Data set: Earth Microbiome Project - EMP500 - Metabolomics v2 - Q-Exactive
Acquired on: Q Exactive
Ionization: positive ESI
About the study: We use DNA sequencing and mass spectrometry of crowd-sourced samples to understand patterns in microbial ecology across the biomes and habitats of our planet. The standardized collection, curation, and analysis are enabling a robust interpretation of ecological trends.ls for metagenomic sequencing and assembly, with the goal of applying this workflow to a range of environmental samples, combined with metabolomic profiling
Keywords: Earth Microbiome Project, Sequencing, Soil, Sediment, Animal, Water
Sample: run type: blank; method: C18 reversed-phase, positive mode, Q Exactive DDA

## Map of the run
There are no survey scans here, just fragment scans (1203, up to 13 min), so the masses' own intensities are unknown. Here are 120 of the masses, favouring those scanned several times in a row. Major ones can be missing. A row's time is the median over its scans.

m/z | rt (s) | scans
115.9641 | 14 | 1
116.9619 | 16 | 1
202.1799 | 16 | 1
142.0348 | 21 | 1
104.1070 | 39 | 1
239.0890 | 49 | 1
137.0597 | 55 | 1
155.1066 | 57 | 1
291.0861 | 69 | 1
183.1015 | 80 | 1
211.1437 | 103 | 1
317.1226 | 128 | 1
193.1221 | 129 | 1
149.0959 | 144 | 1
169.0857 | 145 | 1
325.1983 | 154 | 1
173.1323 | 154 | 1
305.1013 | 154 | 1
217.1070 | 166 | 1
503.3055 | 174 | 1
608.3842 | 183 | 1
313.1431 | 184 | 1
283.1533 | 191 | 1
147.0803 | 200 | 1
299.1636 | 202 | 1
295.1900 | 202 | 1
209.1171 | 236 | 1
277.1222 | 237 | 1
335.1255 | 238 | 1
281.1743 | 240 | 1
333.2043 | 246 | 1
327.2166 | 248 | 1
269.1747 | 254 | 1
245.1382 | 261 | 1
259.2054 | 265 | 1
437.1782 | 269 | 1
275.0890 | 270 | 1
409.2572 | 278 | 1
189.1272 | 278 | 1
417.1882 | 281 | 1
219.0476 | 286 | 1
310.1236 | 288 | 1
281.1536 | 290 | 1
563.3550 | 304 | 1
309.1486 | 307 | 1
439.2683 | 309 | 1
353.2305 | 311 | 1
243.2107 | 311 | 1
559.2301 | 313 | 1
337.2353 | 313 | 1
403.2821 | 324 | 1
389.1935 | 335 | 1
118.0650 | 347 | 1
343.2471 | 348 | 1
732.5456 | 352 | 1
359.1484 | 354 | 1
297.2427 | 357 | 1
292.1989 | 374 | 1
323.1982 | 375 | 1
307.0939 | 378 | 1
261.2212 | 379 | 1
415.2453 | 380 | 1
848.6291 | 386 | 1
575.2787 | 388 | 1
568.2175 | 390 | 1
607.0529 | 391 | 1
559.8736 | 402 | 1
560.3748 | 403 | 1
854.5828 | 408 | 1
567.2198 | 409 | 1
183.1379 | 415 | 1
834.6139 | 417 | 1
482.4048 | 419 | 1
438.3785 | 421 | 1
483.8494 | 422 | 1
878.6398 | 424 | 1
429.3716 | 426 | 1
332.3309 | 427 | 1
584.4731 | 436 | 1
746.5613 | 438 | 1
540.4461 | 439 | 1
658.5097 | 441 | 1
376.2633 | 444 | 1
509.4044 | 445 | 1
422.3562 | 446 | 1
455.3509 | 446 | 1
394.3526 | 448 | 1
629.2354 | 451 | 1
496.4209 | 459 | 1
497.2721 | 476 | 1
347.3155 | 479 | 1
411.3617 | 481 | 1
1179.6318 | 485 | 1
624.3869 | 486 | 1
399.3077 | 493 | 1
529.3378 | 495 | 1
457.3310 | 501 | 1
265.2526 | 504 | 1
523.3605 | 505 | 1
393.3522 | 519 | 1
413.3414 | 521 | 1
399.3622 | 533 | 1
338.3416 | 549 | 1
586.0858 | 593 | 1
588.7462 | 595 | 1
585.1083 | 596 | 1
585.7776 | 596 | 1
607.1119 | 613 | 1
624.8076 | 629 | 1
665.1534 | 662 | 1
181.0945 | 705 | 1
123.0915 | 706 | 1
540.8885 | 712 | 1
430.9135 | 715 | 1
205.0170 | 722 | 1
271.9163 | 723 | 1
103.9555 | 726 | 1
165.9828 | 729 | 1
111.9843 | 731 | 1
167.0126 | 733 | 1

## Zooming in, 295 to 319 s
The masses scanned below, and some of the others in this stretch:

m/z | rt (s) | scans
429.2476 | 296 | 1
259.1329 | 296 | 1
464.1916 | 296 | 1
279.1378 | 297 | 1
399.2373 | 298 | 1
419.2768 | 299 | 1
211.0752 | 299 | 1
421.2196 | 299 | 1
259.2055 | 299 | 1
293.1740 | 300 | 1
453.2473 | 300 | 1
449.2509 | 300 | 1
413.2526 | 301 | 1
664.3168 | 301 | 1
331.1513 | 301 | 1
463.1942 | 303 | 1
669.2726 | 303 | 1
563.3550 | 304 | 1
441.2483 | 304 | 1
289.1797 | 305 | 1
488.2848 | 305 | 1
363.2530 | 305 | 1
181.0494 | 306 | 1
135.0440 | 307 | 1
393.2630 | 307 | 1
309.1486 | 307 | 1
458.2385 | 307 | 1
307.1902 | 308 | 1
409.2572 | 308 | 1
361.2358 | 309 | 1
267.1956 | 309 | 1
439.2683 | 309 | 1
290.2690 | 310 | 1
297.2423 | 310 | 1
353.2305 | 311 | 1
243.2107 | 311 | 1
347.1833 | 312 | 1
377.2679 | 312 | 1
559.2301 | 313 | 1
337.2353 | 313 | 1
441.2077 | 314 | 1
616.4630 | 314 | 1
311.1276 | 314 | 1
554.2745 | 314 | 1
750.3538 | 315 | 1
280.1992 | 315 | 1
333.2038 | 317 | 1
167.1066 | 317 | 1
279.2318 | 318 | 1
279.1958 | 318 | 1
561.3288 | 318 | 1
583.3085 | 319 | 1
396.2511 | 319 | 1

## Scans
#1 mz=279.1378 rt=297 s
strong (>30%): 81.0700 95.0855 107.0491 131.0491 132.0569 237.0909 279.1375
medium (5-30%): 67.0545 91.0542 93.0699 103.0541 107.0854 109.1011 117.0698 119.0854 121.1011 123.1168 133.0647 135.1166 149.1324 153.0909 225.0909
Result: Best ion formula, uncertain: C19H19O2+. (p = 0.68).
Assigned peaks: 279.1375 precursor | 237.0909 C16H13O2+ (loss of C3H6) | 225.0909 C15H13O2+ (loss of C4H6) | 153.0909 C9H13O2+ (loss of C10H6) | 133.0647 C9H9O+ (loss of C10H10O) | 132.0569 C9H8O+• | 131.0491 C9H7O+ (loss of C10H12O) | 121.1011 C9H13+ (loss of C10H6O2) | 119.0854 C9H11+ (loss of C10H8O2) | 117.0698 C9H9+ (loss of C10H10O2) | 109.1011 C8H13+ (loss of C11H6O2) | 107.0854 C8H11+ (loss of C11H8O2) | 107.0491 C7H7O+ (loss of C12H12O) | 103.0541 C8H7+ (loss of C11H12O2) | 95.0855 C7H11+ (loss of C12H8O2) | 93.0699 C7H9+ (loss of C12H10O2) | 91.0542 C7H7+ (loss of C12H12O2) | 81.0700 C6H9+ (loss of C13H10O2) | 67.0545 C5H7+

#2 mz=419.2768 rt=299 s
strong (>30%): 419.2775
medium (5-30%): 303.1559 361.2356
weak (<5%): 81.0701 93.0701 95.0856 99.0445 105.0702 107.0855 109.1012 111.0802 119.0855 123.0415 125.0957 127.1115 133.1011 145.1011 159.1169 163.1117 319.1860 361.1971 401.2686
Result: Best ion formula, uncertain: C23H40NaO5+. (p = 0.56).
Assigned peaks: 419.2775 precursor | 361.2356 C20H34NaO4+ (loss of C3H6O) | 361.1971 C19H30NaO5+ (loss of C4H10) | 303.1559 C16H24NaO4+ (loss of C7H16O) | 163.1117 C11H15O+ | 159.1169 C12H15+ | 145.1011 C11H13+ | 133.1011 C10H13+ | 127.1115 C8H15O+ | 125.0957 C8H13O+ | 123.0415 C5H8NaO2+ | 119.0855 C9H11+ | 111.0802 C7H11O+ | 109.1012 C8H13+ | 107.0855 C8H11+ | 105.0702 C8H9+ | 99.0445 C5H7O2+ | 95.0856 C7H11+ | 93.0701 C7H9+ | 81.0701 C6H9+
Candidates for C23H40O5 [M+Na]+, with the chance of each: CC1CCC2C3(C)COC(C)(C)OC3CCC2(C)C12CCC(CO)(CCO)O2, p=0.22 | Pimilprost, CCCCC(C)CC(O)C=CC1C(O)CC2CC(CCOCC(=O)OC)CC21, p=0.11 | other, p=0.67

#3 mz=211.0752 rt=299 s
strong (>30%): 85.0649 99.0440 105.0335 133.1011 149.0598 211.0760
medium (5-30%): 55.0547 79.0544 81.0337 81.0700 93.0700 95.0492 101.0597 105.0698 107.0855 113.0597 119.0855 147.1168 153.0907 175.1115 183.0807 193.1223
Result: The ion is C14H11O2+.

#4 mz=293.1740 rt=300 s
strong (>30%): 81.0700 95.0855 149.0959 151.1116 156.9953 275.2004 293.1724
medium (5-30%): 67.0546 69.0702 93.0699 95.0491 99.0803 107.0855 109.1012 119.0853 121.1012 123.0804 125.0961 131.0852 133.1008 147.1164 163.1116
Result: Losses from the precursor: C6H10O4 to 147.1164. By mass alone: 163.1116 C11H15O+, 151.1116 C10H15O+, 149.0959 C10H13O+, 147.1164 C11H15+, 133.1008 C10H13+, 131.0852 C10H11+, 125.0961 C8H13O+, 123.0804 C8H11O+, 121.1012 C9H13+, 119.0853 C9H11+, 109.1012 C8H13+, 107.0855 C8H11+, 99.0803 C6H11O+, 95.0855 C7H11+, 95.0491 C6H7O+, 93.0699 C7H9+, 81.0700 C6H9+, 69.0702 C5H9+, 67.0546 C5H7+.

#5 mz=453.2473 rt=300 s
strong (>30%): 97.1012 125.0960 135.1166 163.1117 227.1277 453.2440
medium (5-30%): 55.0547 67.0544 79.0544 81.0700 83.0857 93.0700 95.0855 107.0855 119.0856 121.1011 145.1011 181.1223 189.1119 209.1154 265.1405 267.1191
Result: Possibly a dimer of the ion at 227.1277. Ranked ion formulas (unconfirmed): C24H37O8+, score 0.54. If C24H37O8+: assigned ions: 227.1277 C12H19O4+, 189.1119 C9H17O4+, 181.1223 C11H17O2+, 163.1117 C11H15O+, 145.1011 C11H13+, 135.1166 C10H15+, 125.0960 C8H13O+, 121.1011 C9H13+, 119.0856 C9H11+, 107.0855 C8H11+, 97.1012 C7H13+, 95.0855 C7H11+, 93.0700 C7H9+, 83.0857 C6H11+, 81.0700 C6H9+, 79.0544 C6H7+, 67.0544 C5H7+, 55.0547 C4H7+.

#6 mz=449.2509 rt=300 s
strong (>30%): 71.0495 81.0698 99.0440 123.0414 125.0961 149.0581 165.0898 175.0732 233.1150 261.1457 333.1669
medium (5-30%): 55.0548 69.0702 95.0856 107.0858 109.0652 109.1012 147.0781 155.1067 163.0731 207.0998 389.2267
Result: Best ion formula, uncertain: C23H38NaO7+. (p = 0.55).
Assigned peaks: 333.1669 C17H26NaO5+ (loss of C6H12O2) | 261.1457 C14H22NaO3+ (loss of C9H16O4) | 233.1150 C12H18NaO3+ | 207.0998 C10H16NaO3+ | 175.0732 C9H12NaO2+ | 163.0731 C8H12NaO2+ | 155.1067 C9H15O2+ | 149.0581 C7H10NaO2+ | 147.0781 C8H12NaO+ | 125.0961 C8H13O+ | 123.0414 C5H8NaO2+ | 109.1012 C8H13+ | 109.0652 C7H9O+ | 107.0858 C8H11+ | 99.0440 C5H7O2+ | 95.0856 C7H11+ | 81.0698 C6H9+ | 71.0495 C4H7O+ | 69.0702 C5H9+ | 55.0548 C4H7+

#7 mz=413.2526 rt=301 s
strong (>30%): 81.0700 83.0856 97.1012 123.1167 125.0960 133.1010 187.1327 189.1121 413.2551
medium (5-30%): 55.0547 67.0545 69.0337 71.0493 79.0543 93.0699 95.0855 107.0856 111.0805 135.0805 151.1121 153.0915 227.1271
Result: Best ion formula, uncertain: C22H37O7+. (p = 0.56).
Assigned peaks: 413.2551 precursor | 227.1271 C12H19O4+ (loss of C10H18O3) | 189.1121 C9H17O4+ | 187.1327 C10H19O3+ | 153.0915 C9H13O2+ | 151.1121 C10H15O+ | 135.0805 C9H11O+ | 133.1010 C10H13+ | 125.0960 C8H13O+ | 123.1167 C9H15+ | 111.0805 C7H11O+ | 107.0856 C8H11+ | 97.1012 C7H13+ | 95.0855 C7H11+ | 93.0699 C7H9+ | 83.0856 C6H11+ | 81.0700 C6H9+ | 79.0543 C6H7+ | 71.0493 C4H7O+ | 69.0337 C4H5O+ | 67.0545 C5H7+ | 55.0547 C4H7+

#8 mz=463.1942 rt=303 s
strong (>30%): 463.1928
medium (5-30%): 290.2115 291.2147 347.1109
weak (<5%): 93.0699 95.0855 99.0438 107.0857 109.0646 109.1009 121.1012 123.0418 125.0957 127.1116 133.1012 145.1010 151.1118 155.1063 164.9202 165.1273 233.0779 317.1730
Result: By mass alone: 165.1273 C11H17O+, 155.1063 C9H15O2+, 151.1118 C10H15O+, 145.1010 C11H13+, 133.1012 C10H13+, 127.1116 C8H15O+, 125.0957 C8H13O+, 121.1012 C9H13+, 109.1009 C8H13+, 109.0646 C7H9O+, 107.0857 C8H11+, 99.0438 C5H7O2+, 95.0855 C7H11+, 93.0699 C7H9+.

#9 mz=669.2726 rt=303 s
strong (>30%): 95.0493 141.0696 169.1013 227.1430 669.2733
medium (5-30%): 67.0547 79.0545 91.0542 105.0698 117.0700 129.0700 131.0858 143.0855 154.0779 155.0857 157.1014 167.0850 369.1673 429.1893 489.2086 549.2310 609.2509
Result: Ion C30H46NaO15+, likely [M+Na]+ of C30H46O15; structure open. This ion alone may not settle the call. (p = 0.83).
Assigned peaks: 669.2733 precursor | 609.2509 C28H42NaO13+ (loss of C2H4O2) | 489.2086 C24H34NaO9+ (loss of C6H12O6) | 429.1893 C22H30NaO7+ | 369.1673 C20H26NaO5+ | 227.1430 C16H19O+ | 169.1013 C13H13+ | 167.0850 C13H11+ | 157.1014 C12H13+ | 155.0857 C12H11+ | 154.0779 C12H10+• | 143.0855 C11H11+ | 141.0696 C11H9+ | 131.0858 C10H11+ | 129.0700 C10H9+ | 117.0700 C9H9+ | 105.0698 C8H9+ | 95.0493 C6H7O+ | 91.0542 C7H7+ | 79.0545 C6H7+ | 67.0547 C5H7+

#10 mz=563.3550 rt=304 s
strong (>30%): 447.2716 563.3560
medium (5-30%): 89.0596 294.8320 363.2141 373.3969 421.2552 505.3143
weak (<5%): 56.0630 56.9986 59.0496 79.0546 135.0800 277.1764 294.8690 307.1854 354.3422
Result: Best ion formula, uncertain: C30H52NaO8+. (p = 0.77).
Assigned peaks: 563.3560 precursor | 447.2716 C24H40NaO6+ (loss of C6H12O2) | 421.2552 C22H38NaO6+ (loss of C8H14O2) | 363.2141 C19H32NaO5+ | 277.1764 C15H26NaO3+ | 135.0800 C9H11O+ | 79.0546 C6H7+ | 59.0496 C3H7O+

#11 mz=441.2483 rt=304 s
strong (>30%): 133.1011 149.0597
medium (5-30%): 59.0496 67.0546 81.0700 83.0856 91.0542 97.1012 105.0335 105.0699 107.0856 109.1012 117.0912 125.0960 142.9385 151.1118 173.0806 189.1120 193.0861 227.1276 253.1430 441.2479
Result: Best ion formula, uncertain: C23H37O8+. Possibly formed in the source. (p = 0.54).
Assigned peaks: 441.2479 precursor | 253.1430 C14H21O4+ (loss of C9H16O4) | 227.1276 C12H19O4+ | 193.0861 C11H13O3+ | 189.1120 C9H17O4+ | 173.0806 C8H13O4+ | 151.1118 C10H15O+ | 149.0597 C9H9O2+ | 133.1011 C10H13+ | 125.0960 C8H13O+ | 117.0912 C6H13O2+ | 109.1012 C8H13+ | 107.0856 C8H11+ | 105.0699 C8H9+ | 105.0335 C7H5O+ | 97.1012 C7H13+ | 91.0542 C7H7+ | 83.0856 C6H11+ | 81.0700 C6H9+ | 67.0546 C5H7+ | 59.0496 C3H7O+

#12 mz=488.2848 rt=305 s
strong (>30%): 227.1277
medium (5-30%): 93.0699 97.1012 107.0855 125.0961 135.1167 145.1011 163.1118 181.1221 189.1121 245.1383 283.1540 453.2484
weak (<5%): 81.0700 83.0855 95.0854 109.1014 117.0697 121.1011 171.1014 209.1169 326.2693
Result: Best ion formula, uncertain: C24H42NO9+. This ion alone may not settle the call. (p = 0.74).
Assigned peaks: 453.2484 C24H37O8+ (loss of H2O + NH3) | 283.1540 C15H23O5+ | 245.1383 C12H21O5+ | 227.1277 C12H19O4+ | 189.1121 C9H17O4+ | 181.1221 C11H17O2+ | 163.1118 C11H15O+ | 145.1011 C11H13+ | 135.1167 C10H15+ | 125.0961 C8H13O+ | 107.0855 C8H11+ | 97.1012 C7H13+ | 95.0854 C7H11+ | 93.0699 C7H9+

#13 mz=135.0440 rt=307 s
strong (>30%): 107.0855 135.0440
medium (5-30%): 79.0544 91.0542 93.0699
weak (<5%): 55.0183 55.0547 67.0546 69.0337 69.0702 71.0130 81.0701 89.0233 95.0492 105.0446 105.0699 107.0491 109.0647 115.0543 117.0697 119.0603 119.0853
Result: The ion is C8H7O2+.

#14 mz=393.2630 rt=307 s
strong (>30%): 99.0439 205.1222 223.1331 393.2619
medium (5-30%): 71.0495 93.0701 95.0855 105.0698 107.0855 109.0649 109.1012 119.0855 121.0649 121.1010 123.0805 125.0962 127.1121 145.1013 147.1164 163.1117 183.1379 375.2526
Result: The ion is C23H37O5+. A better scan would help confirm this. (p = 0.96).
Assigned peaks: 393.2619 precursor | 375.2526 C23H35O4+ (loss of H2O) | 223.1331 C13H19O3+ (loss of C10H18O2) | 205.1222 C13H17O2+ (loss of C10H20O3) | 183.1379 C11H19O2+ | 163.1117 C11H15O+ | 147.1164 C11H15+ | 145.1013 C11H13+ | 127.1121 C8H15O+ | 125.0962 C8H13O+ | 123.0805 C8H11O+ | 121.1010 C9H13+ | 121.0649 C8H9O+ | 119.0855 C9H11+ | 109.1012 C8H13+ | 109.0649 C7H9O+ | 107.0855 C8H11+ | 105.0698 C8H9+ | 99.0439 C5H7O2+ | 95.0855 C7H11+ | 93.0701 C7H9+ | 71.0495 C4H7O+

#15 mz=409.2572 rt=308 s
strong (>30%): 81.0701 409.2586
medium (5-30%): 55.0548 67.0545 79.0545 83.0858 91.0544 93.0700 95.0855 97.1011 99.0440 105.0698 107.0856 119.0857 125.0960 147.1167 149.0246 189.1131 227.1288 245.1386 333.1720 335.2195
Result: By mass alone: 147.1167 C11H15+, 125.0960 C8H13O+, 119.0857 C9H11+, 107.0856 C8H11+, 105.0698 C8H9+, 99.0440 C5H7O2+, 97.1011 C7H13+, 95.0855 C7H11+, 93.0700 C7H9+, 91.0544 C7H7+, 83.0858 C6H11+, 81.0701 C6H9+, 79.0545 C6H7+, 67.0545 C5H7+. Ranked ion formulas (unconfirmed): C23H37O6+, score 0.13.

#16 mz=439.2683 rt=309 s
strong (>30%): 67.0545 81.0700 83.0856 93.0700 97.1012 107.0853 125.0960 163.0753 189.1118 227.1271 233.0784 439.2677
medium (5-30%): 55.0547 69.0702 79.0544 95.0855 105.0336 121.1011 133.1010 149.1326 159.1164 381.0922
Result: Best ion formula, uncertain: C24H39O7+. (p = 0.74).
Assigned peaks: 439.2677 precursor | 227.1271 C12H19O4+ | 189.1118 C9H17O4+ | 163.0753 C10H11O2+ | 159.1164 C12H15+ | 149.1326 C11H17+ | 133.1010 C10H13+ | 125.0960 C8H13O+ | 121.1011 C9H13+ | 107.0853 C8H11+ | 105.0336 C7H5O+ | 97.1012 C7H13+ | 95.0855 C7H11+ | 93.0700 C7H9+ | 83.0856 C6H11+ | 81.0700 C6H9+ | 79.0544 C6H7+ | 69.0702 C5H9+ | 67.0545 C5H7+ | 55.0547 C4H7+

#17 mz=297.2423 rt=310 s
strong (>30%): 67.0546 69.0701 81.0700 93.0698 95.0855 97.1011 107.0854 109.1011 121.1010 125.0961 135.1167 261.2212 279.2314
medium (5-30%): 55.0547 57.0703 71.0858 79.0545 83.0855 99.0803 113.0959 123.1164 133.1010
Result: Tentatively the lipid FA 18:1;O2 (C18H34O4, [M+H-H2O]+). (p = 0.54).
Assigned peaks: 279.2314 C18H31O2+ (loss of H2O) | 261.2212 C18H29O+ (loss of 2 H2O) | 135.1167 C10H15+ (loss of C8H18O3) | 133.1010 C10H13+ | 125.0961 C8H13O+ (loss of C10H20O2) | 123.1164 C9H15+ (loss of C9H18O3) | 121.1010 C9H13+ (loss of C9H20O3) | 113.0959 C7H13O+ (loss of C11H20O2) | 109.1011 C8H13+ (loss of C10H20O3) | 107.0854 C8H11+ (loss of C10H22O3) | 99.0803 C6H11O+ (loss of C12H22O2) | 97.1011 C7H13+ | 95.0855 C7H11+ | 93.0698 C7H9+ | 83.0855 C6H11+ | 81.0700 C6H9+ | 79.0545 C6H7+ | 71.0858 C5H11+ | 69.0701 C5H9+ | 67.0546 C5H7+ | 57.0703 C4H9+ | 55.0547 C4H7+

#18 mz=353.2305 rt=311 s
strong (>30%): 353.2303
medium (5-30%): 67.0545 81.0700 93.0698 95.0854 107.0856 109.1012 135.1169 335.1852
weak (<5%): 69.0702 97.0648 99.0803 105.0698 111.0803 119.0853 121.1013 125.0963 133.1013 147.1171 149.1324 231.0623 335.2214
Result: Best ion formula, uncertain: C18H34NaO5+. A better scan would help confirm this. (p = 0.85).
Assigned peaks: 353.2303 precursor | 149.1324 C11H17+ | 147.1171 C11H15+ | 135.1169 C10H15+ | 133.1013 C10H13+ | 125.0963 C8H13O+ | 121.1013 C9H13+ | 119.0853 C9H11+ | 111.0803 C7H11O+ | 109.1012 C8H13+ | 107.0856 C8H11+ | 105.0698 C8H9+ | 99.0803 C6H11O+ | 97.0648 C6H9O+ | 95.0854 C7H11+ | 93.0698 C7H9+ | 81.0700 C6H9+ | 69.0702 C5H9+ | 67.0545 C5H7+

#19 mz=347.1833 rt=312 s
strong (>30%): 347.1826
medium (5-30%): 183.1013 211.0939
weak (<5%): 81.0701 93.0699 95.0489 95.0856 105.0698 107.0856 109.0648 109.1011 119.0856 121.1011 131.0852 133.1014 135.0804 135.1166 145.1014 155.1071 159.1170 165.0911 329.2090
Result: Best ion formula, uncertain: C18H28NaO5+. This ion alone may not settle the call. (p = 0.54).
Assigned peaks: 347.1826 precursor | 211.0939 C9H16NaO4+ (loss of C9H12O) | 183.1013 C10H15O3+ (loss of C8H13NaO2) | 165.0911 C10H13O2+ (loss of C8H15NaO3) | 159.1170 C12H15+ (loss of C6H13NaO5) | 155.1071 C9H15O2+ (loss of C9H13NaO3) | 145.1014 C11H13+ | 135.1166 C10H15+ | 135.0804 C9H11O+ | 133.1014 C10H13+ | 131.0852 C10H11+ | 121.1011 C9H13+ | 119.0856 C9H11+ | 109.1011 C8H13+ | 109.0648 C7H9O+ | 107.0856 C8H11+ | 105.0698 C8H9+ | 95.0856 C7H11+ | 95.0489 C6H7O+ | 93.0699 C7H9+ | 81.0701 C6H9+

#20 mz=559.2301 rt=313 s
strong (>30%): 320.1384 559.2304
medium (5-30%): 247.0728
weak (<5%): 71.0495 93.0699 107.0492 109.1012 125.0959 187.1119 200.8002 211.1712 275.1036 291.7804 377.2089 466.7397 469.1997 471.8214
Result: Ion C31H36NaO8+, likely [M+Na]+ of C31H36O8; structure open. This ion alone may not settle the call. (p = 0.86).
Assigned peaks: 559.2304 precursor | 377.2089 C23H30NaO3+ (loss of C8H6O5) | 320.1384 C19H21NaO3+• | 275.1036 C17H16NaO2+ | 247.0728 C15H12NaO2+ | 187.1119 C13H15O+ | 125.0959 C8H13O+ | 109.1012 C8H13+ | 107.0492 C7H7O+ | 93.0699 C7H9+ | 71.0495 C4H7O+

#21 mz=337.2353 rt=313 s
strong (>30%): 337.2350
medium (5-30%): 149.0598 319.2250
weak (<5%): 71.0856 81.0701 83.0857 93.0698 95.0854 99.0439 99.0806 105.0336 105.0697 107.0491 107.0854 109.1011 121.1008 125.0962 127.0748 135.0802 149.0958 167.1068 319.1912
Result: Ion C18H34NaO4+, likely [M+Na]+ of C18H34O4; structure open. (p = 0.78).
Assigned peaks: 337.2350 precursor | 319.2250 C18H32NaO3+ (loss of H2O) | 167.1068 C10H15O2+ | 149.0958 C10H13O+ | 135.0802 C9H11O+ | 127.0748 C7H11O2+ | 125.0962 C8H13O+ | 121.1008 C9H13+ | 109.1011 C8H13+ | 107.0854 C8H11+ | 107.0491 C7H7O+ | 105.0697 C8H9+ | 105.0336 C7H5O+ | 99.0806 C6H11O+ | 99.0439 C5H7O2+ | 95.0854 C7H11+ | 93.0698 C7H9+ | 83.0857 C6H11+ | 81.0701 C6H9+ | 71.0856 C5H11+

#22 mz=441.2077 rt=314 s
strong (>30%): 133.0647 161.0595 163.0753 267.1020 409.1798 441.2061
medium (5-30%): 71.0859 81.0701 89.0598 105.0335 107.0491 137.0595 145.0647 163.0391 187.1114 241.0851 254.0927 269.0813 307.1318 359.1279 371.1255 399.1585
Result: Likely calcium adduct ion: CaC17H39NO7S+. (p = 0.51)

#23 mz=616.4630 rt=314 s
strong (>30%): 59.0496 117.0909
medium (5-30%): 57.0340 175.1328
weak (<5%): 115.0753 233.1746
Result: Likely PPG (10), CC(O)COC(C)COC(C)COC(C)COC(C)COC(C)COC(C)COC(C)COC(C)COC(C)CO (C30H62O11, [M+NH4]+). (p = 0.81).
Assigned peaks: 175.1328 C9H19O3+ | 117.0909 C6H13O2+ | 115.0753 C6H11O2+ | 59.0496 C3H7O+ | 57.0340 C3H5O+
Candidates for C30H62O11 [M+NH4]+, with the chance of each: PPG (10), CC(O)COC(C)COC(C)COC(C)COC(C)COC(C)COC(C)COC(C)COC(C)COC(C)CO, p=0.81 | CC(O)COC(C)COC(C)COC(C)COC(C)COCC(C)OCC(C)OCC(C)OCC(C)OCC(C)O, p=0.06 | other, p=0.13

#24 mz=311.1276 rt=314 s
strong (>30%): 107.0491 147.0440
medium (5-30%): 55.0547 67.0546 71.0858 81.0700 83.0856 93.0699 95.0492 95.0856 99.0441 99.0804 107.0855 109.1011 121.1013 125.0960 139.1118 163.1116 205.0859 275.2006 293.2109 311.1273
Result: Ion C19H19O4+, likely [M+H]+ of C19H18O4; structure open. (p = 0.80).
Assigned peaks: 311.1273 precursor | 205.0859 C12H13O3+ (loss of C7H6O) | 163.1116 C11H15O+ (loss of C8H4O3) | 147.0440 C9H7O2+ (loss of C10H12O2) | 125.0960 C8H13O+ (loss of C11H6O3) | 121.1013 C9H13+ (loss of C10H6O4) | 109.1011 C8H13+ | 107.0855 C8H11+ | 107.0491 C7H7O+ | 99.0804 C6H11O+ | 99.0441 C5H7O2+ | 95.0856 C7H11+ | 95.0492 C6H7O+ | 93.0699 C7H9+ | 83.0856 C6H11+ | 81.0700 C6H9+ | 71.0858 C5H11+ | 67.0546 C5H7+ | 55.0547 C4H7+
Candidates for C19H18O4 [M+H]+, with the chance of each: 5-hydroxy-1,7-bis(4-hydroxyphenyl)hepta-4,6-dien-3-one, O=C(C=C(O)C=Cc1ccc(O)cc1)CCc1ccc(O)cc1, p=0.42 | other, p=0.58

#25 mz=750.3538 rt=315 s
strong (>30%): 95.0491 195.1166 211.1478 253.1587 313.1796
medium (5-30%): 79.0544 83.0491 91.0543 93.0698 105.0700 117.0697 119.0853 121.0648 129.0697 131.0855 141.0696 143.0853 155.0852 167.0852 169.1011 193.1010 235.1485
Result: Ion C34H56NO17+, likely [M+NH4]+ of C34H52O17; structure open. (p = 0.75).
Assigned peaks: 313.1796 C20H25O3+ | 253.1587 C18H21O+ | 235.1485 C18H19+ | 211.1478 C16H19+ | 195.1166 C15H15+ | 193.1010 C15H13+ | 169.1011 C13H13+ | 167.0852 C13H11+ | 155.0852 C12H11+ | 143.0853 C11H11+ | 141.0696 C11H9+ | 131.0855 C10H11+ | 129.0697 C10H9+ | 121.0648 C8H9O+ | 119.0853 C9H11+ | 117.0697 C9H9+ | 105.0700 C8H9+ | 95.0491 C6H7O+ | 93.0698 C7H9+ | 91.0543 C7H7+ | 83.0491 C5H7O+ | 79.0544 C6H7+

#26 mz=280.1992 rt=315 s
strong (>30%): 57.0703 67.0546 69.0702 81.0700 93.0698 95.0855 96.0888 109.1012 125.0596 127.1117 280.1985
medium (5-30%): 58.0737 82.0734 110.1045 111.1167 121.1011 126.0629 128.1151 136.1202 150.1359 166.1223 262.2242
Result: By mass alone: 127.1117 C8H15O+, 111.1167 C8H15+, 109.1012 C8H13+, 95.0855 C7H11+, 81.0700 C6H9+, 69.0702 C5H9+, 67.0546 C5H7+, 57.0703 C4H9+.

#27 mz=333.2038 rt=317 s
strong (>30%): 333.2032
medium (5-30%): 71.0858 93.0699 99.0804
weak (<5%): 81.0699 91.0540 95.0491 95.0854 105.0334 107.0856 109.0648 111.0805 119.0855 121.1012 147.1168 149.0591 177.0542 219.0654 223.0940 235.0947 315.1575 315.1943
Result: Best ion formula, uncertain: C18H30NaO4+. (p = 0.77).
Assigned peaks: 333.2032 precursor | 235.0947 C11H16NaO4+ (loss of C7H14) | 223.0940 C10H16NaO4+ (loss of C8H14) | 149.0591 C9H9O2+ | 147.1168 C11H15+ (loss of C7H15NaO4) | 121.1012 C9H13+ | 119.0855 C9H11+ | 111.0805 C7H11O+ | 109.0648 C7H9O+ | 107.0856 C8H11+ | 105.0334 C7H5O+ | 99.0804 C6H11O+ | 95.0854 C7H11+ | 95.0491 C6H7O+ | 93.0699 C7H9+ | 91.0540 C7H7+ | 81.0699 C6H9+ | 71.0858 C5H11+

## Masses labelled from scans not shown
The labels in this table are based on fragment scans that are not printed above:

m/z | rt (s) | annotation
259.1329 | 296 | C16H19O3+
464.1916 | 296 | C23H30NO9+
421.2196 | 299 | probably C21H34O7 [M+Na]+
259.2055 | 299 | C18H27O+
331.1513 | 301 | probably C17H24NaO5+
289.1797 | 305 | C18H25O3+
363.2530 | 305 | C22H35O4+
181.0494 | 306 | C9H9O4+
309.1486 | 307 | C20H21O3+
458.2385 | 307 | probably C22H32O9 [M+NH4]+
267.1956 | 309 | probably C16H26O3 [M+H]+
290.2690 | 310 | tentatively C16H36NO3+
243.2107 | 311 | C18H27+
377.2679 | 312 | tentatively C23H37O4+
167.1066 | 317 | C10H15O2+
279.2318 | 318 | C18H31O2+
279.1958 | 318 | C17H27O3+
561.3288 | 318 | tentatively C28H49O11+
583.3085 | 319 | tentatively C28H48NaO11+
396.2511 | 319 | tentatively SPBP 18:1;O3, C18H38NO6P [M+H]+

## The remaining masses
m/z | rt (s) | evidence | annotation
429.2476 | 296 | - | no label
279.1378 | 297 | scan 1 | tentatively C19H19O2+
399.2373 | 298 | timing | probably [M+H]+ of the molecule that gives 421.2196 (C21H34O7)
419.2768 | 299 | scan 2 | tentatively C23H40NaO5+
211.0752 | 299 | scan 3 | probably C14H11O2+
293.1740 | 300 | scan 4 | no label
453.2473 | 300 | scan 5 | no label
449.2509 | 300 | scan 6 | tentatively C23H38NaO7+
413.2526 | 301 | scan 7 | tentatively C22H37O7+
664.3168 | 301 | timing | probably [M+NH4]+ of the molecule that gives 669.2726 (C30H46O15)
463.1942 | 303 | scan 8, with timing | probably [M+Na]+ of the molecule that gives 458.2385 (C22H32O9)
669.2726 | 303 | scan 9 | probably C30H46O15 [M+Na]+
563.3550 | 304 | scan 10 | tentatively C30H52NaO8+
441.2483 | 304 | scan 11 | tentatively C23H37O8+
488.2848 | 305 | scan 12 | tentatively C24H42NO9+
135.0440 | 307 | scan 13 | probably C8H7O2+
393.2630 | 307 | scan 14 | probably C23H37O5+
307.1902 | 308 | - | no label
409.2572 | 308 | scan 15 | no label
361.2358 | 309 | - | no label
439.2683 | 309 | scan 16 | tentatively C24H39O7+
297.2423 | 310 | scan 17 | tentatively FA 18:1;O2, C18H34O4 [M+H-H2O]+
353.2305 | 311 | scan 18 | tentatively C18H34NaO5+
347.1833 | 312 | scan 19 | tentatively C18H28NaO5+
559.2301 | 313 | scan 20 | probably C31H36O8 [M+Na]+
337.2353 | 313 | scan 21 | probably C18H34O4 [M+Na]+
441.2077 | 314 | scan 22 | probably a calcium adduct ion
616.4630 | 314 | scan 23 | likely PPG (10), C30H62O11 [M+NH4]+, usually a lab contaminant
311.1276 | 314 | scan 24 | probably C19H18O4 [M+H]+
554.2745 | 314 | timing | probably [M+NH4]+ of the molecule that gives 559.2301 (C31H36O8)
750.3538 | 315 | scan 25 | probably C34H52O17 [M+NH4]+
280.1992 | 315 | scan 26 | no label
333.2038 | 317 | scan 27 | tentatively C18H30NaO4+

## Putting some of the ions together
- At 299 s, 2 masses probably come from one molecule, C21H34O7: 421.2196 [M+Na]+ and 399.2373 [M+H]+.
- At 303 s, 2 masses probably come from one molecule, C30H46O15: 669.2726 [M+Na]+ and 664.3168 [M+NH4]+.
- At 307 s, 2 masses probably come from one molecule, C22H32O9: 458.2385 [M+NH4]+ and 463.1942 [M+Na]+.
- At 313 s, 2 masses probably come from one molecule, C31H36O8: 559.2301 [M+Na]+ and 554.2745 [M+NH4]+.